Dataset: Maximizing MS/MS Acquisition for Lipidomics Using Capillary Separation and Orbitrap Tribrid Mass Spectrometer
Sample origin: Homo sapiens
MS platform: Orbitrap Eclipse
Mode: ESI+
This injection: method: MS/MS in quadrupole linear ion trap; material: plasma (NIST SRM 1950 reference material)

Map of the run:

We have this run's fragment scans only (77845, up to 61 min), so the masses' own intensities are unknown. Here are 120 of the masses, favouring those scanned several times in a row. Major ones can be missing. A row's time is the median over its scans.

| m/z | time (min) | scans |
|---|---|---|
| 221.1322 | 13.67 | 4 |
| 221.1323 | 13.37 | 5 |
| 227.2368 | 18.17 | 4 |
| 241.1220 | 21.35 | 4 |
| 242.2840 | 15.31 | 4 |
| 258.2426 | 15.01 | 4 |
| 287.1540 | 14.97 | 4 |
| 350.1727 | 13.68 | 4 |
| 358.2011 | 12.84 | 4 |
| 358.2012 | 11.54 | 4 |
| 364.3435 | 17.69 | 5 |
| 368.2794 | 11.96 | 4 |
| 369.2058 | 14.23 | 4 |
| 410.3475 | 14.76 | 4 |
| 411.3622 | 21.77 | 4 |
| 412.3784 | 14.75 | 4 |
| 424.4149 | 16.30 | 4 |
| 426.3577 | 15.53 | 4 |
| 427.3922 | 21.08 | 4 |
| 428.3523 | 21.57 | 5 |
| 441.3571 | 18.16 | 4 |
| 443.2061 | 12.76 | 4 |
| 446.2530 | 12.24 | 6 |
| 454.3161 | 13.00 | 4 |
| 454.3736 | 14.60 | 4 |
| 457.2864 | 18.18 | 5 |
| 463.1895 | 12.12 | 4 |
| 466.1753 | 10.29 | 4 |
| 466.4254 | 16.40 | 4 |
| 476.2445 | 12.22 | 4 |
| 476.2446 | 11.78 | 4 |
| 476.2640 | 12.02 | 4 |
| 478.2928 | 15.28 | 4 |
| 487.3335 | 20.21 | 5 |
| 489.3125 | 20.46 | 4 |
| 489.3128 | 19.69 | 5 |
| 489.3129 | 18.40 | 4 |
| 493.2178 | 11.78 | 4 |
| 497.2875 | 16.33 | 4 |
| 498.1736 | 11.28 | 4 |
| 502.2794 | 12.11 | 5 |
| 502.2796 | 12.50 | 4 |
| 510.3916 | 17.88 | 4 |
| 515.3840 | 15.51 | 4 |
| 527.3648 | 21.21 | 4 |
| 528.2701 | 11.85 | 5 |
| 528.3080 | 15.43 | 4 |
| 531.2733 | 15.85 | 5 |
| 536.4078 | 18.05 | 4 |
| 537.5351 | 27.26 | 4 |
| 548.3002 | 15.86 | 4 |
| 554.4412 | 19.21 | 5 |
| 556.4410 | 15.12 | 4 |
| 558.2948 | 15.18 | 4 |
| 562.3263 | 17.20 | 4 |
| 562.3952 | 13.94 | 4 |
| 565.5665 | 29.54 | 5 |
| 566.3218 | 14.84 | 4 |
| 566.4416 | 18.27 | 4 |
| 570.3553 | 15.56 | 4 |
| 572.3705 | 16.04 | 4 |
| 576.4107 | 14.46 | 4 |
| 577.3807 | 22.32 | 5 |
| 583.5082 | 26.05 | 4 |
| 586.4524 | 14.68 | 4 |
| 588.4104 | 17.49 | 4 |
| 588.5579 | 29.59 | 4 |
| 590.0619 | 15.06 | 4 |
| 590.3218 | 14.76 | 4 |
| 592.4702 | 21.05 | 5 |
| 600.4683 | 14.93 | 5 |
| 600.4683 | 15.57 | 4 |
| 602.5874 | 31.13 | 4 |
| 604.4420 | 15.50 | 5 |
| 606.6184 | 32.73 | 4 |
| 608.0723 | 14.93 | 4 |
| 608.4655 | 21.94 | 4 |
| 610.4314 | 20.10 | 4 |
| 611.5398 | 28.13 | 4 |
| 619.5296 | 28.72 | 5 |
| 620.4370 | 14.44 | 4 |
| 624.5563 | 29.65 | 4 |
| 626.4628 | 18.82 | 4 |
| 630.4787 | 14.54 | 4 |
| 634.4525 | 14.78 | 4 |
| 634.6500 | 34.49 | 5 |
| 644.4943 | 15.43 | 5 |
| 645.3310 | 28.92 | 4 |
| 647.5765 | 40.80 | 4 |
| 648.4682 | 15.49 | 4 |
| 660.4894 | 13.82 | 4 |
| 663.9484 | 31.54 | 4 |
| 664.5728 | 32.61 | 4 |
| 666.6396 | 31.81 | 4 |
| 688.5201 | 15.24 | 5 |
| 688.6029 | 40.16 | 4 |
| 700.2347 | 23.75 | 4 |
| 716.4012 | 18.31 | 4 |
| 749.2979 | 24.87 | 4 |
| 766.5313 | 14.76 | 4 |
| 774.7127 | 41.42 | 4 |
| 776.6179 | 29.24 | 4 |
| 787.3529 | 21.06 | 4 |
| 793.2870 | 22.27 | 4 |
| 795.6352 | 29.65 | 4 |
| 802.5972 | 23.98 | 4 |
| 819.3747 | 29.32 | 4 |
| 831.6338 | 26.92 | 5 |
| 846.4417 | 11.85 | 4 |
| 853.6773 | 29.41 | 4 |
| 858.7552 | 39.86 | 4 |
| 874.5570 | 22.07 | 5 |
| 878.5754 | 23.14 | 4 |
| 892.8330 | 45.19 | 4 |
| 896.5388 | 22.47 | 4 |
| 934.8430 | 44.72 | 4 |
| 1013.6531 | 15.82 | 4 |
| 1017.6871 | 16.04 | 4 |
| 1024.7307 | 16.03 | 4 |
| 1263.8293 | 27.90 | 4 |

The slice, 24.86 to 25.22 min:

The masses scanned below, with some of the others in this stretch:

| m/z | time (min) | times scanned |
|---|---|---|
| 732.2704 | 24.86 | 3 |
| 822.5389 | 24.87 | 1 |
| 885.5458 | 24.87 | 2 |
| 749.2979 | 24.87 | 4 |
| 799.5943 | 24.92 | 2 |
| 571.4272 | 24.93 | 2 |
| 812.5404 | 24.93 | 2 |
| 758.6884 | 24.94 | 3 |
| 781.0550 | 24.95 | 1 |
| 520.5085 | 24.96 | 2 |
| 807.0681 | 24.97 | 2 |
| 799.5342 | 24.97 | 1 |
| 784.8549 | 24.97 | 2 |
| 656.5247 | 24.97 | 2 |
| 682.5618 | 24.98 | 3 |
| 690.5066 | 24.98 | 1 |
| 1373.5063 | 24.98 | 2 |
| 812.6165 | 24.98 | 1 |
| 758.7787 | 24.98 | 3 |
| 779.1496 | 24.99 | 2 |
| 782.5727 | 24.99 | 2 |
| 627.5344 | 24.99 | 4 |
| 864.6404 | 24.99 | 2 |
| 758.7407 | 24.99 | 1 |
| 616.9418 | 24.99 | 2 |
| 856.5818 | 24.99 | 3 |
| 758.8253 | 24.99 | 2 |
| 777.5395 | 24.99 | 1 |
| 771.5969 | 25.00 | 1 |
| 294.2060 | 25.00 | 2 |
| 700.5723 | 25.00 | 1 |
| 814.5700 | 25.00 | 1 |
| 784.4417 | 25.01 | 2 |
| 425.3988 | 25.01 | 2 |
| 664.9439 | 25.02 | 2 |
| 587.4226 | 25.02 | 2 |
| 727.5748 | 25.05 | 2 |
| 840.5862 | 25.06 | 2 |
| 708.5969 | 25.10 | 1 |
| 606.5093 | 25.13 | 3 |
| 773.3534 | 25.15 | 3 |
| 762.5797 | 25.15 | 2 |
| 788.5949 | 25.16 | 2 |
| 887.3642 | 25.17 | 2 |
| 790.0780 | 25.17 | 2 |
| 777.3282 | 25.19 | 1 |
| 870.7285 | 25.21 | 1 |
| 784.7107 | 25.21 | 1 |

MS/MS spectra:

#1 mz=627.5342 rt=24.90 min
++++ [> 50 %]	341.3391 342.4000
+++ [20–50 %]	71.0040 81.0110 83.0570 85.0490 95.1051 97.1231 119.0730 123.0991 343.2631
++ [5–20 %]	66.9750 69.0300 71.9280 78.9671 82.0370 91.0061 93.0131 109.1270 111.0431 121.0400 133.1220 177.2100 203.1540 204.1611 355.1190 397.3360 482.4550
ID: Tentative composition C41H71O4+. A better scan would help confirm this. Some main peaks are unassigned, so the spectrum may be mixed.

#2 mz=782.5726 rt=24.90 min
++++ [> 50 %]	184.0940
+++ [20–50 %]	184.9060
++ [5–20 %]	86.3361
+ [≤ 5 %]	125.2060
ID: Tentative composition C44H81NO8P+. A better scan would help confirm this.

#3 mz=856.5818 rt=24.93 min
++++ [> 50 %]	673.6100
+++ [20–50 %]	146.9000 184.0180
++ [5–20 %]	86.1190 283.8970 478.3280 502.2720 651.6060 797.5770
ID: A weak lead: PC 40:6, C48H84NO8P, [M+Na]+. A better scan would help confirm this. Confidence 0.56.
Fragment ions: 651.6060 = C45H79O2+ | 502.2720 = C28H41NO5P+

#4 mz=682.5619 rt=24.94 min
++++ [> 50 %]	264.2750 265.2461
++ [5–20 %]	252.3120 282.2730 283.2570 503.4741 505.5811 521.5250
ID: Tentative composition C40H76NO7+. Another ion of the same compound would help confirm this. Some main peaks are unassigned, so the spectrum may be mixed.

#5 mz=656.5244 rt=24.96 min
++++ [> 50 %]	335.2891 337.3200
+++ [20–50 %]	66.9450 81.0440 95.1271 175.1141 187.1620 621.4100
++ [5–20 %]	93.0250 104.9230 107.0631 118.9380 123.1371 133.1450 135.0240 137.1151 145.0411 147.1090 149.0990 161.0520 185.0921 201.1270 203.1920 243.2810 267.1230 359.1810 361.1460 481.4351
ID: Not annotated.

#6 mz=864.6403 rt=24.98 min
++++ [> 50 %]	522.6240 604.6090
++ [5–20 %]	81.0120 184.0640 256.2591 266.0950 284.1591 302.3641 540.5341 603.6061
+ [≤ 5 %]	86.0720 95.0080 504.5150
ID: Tentative composition C46H90NO13+.

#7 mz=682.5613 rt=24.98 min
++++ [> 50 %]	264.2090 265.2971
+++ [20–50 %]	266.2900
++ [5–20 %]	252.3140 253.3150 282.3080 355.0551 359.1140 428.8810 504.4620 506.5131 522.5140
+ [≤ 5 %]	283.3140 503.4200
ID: Tentative composition C40H76NO7+. Some main peaks are unassigned, so the spectrum may be mixed.

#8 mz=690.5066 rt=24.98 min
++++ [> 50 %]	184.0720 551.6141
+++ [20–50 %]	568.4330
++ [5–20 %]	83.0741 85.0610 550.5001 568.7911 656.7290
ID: [M+H]+ of PC 29:1, C37H72NO8P (rule-based lipid annotation).
Fragment ions: 184.0720 = C5H15NO4P+

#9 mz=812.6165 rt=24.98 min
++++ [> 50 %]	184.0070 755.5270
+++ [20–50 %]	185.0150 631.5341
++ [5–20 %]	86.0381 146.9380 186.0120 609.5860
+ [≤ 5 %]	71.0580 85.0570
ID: Tentative composition C46H87NO8P+. Confidence 0.74.

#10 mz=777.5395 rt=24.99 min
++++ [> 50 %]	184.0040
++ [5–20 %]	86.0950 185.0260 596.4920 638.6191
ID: Tentative composition C43H79NaO8P+. Another ion of the same compound would help confirm this. Confidence 0.74.

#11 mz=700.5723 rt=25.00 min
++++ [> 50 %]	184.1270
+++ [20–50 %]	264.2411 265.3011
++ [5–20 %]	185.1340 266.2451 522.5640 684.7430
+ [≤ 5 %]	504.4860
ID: Ion formula C40H78NO8+; adduct and structure open. A better scan would help confirm this. Some main peaks are unassigned, so the spectrum may be mixed.

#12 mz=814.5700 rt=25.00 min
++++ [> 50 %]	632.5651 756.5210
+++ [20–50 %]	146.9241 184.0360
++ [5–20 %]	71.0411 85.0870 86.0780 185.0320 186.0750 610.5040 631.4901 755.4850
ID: Tentative composition C46H82NNaO7P+. A better scan would help confirm this.

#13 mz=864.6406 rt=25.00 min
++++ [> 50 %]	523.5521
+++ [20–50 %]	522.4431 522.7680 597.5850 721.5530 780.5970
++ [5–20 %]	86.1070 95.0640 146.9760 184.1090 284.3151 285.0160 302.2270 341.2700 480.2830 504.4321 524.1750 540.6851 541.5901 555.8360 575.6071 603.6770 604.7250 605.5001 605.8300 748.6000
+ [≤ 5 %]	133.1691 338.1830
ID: Tentative composition C46H90NO13+. A better scan would help confirm this.

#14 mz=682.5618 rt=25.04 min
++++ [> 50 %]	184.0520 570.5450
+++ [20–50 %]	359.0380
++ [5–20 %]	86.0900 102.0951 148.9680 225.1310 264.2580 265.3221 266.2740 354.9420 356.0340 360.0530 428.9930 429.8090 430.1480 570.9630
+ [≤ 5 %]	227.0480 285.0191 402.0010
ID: A weak lead: HexCer 34:1;O2, C40H77NO8, [M+H-H2O]+. Confidence 0.57.
Fragment ions: 570.5450 = C35H72NO4+ | 184.0520 = C12H8O2+•

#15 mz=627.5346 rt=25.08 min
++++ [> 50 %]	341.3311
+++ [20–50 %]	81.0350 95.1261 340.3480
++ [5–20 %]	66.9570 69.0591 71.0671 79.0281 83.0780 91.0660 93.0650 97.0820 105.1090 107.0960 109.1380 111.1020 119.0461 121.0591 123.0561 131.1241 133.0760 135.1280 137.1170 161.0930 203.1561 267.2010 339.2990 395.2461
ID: Ion formula C41H71O4+; adduct and structure open. A better scan would help confirm this. Some main peaks are unassigned, so the spectrum may be mixed.

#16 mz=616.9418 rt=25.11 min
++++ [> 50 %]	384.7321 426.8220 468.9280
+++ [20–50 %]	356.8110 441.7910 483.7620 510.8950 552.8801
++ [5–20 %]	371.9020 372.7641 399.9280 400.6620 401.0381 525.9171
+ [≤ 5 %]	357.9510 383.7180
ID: Reads as inorganic or metal-containing ion. Confidence 0.65.

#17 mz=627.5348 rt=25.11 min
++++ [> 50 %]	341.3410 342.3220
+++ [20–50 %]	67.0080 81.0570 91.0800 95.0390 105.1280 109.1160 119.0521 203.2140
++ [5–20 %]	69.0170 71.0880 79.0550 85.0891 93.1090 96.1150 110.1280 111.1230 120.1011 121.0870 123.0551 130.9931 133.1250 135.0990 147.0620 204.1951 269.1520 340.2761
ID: Ion formula C41H71O4+; adduct and structure open. A better scan would help confirm this. Some main peaks are unassigned, so the spectrum may be mixed.

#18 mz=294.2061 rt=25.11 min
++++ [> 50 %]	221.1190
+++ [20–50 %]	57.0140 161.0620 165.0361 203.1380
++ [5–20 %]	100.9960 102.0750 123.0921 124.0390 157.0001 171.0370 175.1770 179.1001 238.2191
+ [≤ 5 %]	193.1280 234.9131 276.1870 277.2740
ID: Tentative composition C17H28NO3+. Some main peaks are unassigned, so the spectrum may be mixed.

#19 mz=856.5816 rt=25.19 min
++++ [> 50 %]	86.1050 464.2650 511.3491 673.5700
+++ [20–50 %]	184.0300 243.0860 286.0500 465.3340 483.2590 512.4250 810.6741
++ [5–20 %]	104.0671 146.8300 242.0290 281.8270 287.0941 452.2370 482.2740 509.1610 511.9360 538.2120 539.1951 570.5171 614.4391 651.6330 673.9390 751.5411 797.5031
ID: Tentative composition C48H84NNaO8P+. A better scan would help confirm this.

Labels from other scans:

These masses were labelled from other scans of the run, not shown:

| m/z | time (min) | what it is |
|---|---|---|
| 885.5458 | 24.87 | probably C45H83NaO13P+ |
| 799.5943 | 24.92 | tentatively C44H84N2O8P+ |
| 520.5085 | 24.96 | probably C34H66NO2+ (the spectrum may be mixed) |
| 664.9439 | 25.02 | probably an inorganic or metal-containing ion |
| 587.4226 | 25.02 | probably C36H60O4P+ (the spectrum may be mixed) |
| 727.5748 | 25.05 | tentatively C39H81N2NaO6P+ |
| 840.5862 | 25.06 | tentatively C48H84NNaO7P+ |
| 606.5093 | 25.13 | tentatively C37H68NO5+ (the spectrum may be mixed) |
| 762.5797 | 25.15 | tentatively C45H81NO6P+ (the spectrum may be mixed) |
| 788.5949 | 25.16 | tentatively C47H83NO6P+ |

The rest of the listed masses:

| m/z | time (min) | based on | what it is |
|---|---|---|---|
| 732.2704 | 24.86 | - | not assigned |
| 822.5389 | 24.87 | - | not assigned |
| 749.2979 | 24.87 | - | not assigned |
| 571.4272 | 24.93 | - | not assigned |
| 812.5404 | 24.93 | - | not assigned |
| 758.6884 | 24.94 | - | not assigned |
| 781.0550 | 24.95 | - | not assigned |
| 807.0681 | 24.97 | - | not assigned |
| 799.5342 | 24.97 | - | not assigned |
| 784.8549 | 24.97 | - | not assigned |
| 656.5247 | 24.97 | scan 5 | not assigned |
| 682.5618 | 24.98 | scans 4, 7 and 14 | tentatively HexCer 34:1;O2, C40H77NO8 [M+H-H2O]+ |
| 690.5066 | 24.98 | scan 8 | PC 29:1, C37H72NO8P [M+H]+ |
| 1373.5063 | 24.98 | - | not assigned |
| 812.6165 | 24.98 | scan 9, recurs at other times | tentatively C46H87NO8P+ (perhaps background, or a peak's tail) |
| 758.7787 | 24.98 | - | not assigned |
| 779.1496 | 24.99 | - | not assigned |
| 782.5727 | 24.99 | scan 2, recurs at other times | tentatively C44H81NO8P+ (perhaps background, or a peak's tail) |
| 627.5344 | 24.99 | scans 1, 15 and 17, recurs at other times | tentatively C41H71O4+ (the spectrum may be mixed) (perhaps background, or a peak's tail) |
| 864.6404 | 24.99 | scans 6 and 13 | tentatively C46H90NO13+ |
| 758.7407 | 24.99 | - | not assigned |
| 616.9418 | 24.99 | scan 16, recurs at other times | probably an inorganic or metal-containing ion (perhaps background, or a peak's tail) |
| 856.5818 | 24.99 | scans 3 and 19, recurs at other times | tentatively PC 40:6, C48H84NO8P [M+Na]+ (perhaps background, or a peak's tail) |
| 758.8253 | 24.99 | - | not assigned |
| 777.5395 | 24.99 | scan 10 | tentatively C43H79NaO8P+ |
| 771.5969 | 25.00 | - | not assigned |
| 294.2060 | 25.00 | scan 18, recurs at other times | tentatively C17H28NO3+ (the spectrum may be mixed) (perhaps background, or a peak's tail) |
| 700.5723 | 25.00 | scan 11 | probably C40H78NO8+ (the spectrum may be mixed) |
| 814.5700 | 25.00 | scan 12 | tentatively C46H82NNaO7P+ |
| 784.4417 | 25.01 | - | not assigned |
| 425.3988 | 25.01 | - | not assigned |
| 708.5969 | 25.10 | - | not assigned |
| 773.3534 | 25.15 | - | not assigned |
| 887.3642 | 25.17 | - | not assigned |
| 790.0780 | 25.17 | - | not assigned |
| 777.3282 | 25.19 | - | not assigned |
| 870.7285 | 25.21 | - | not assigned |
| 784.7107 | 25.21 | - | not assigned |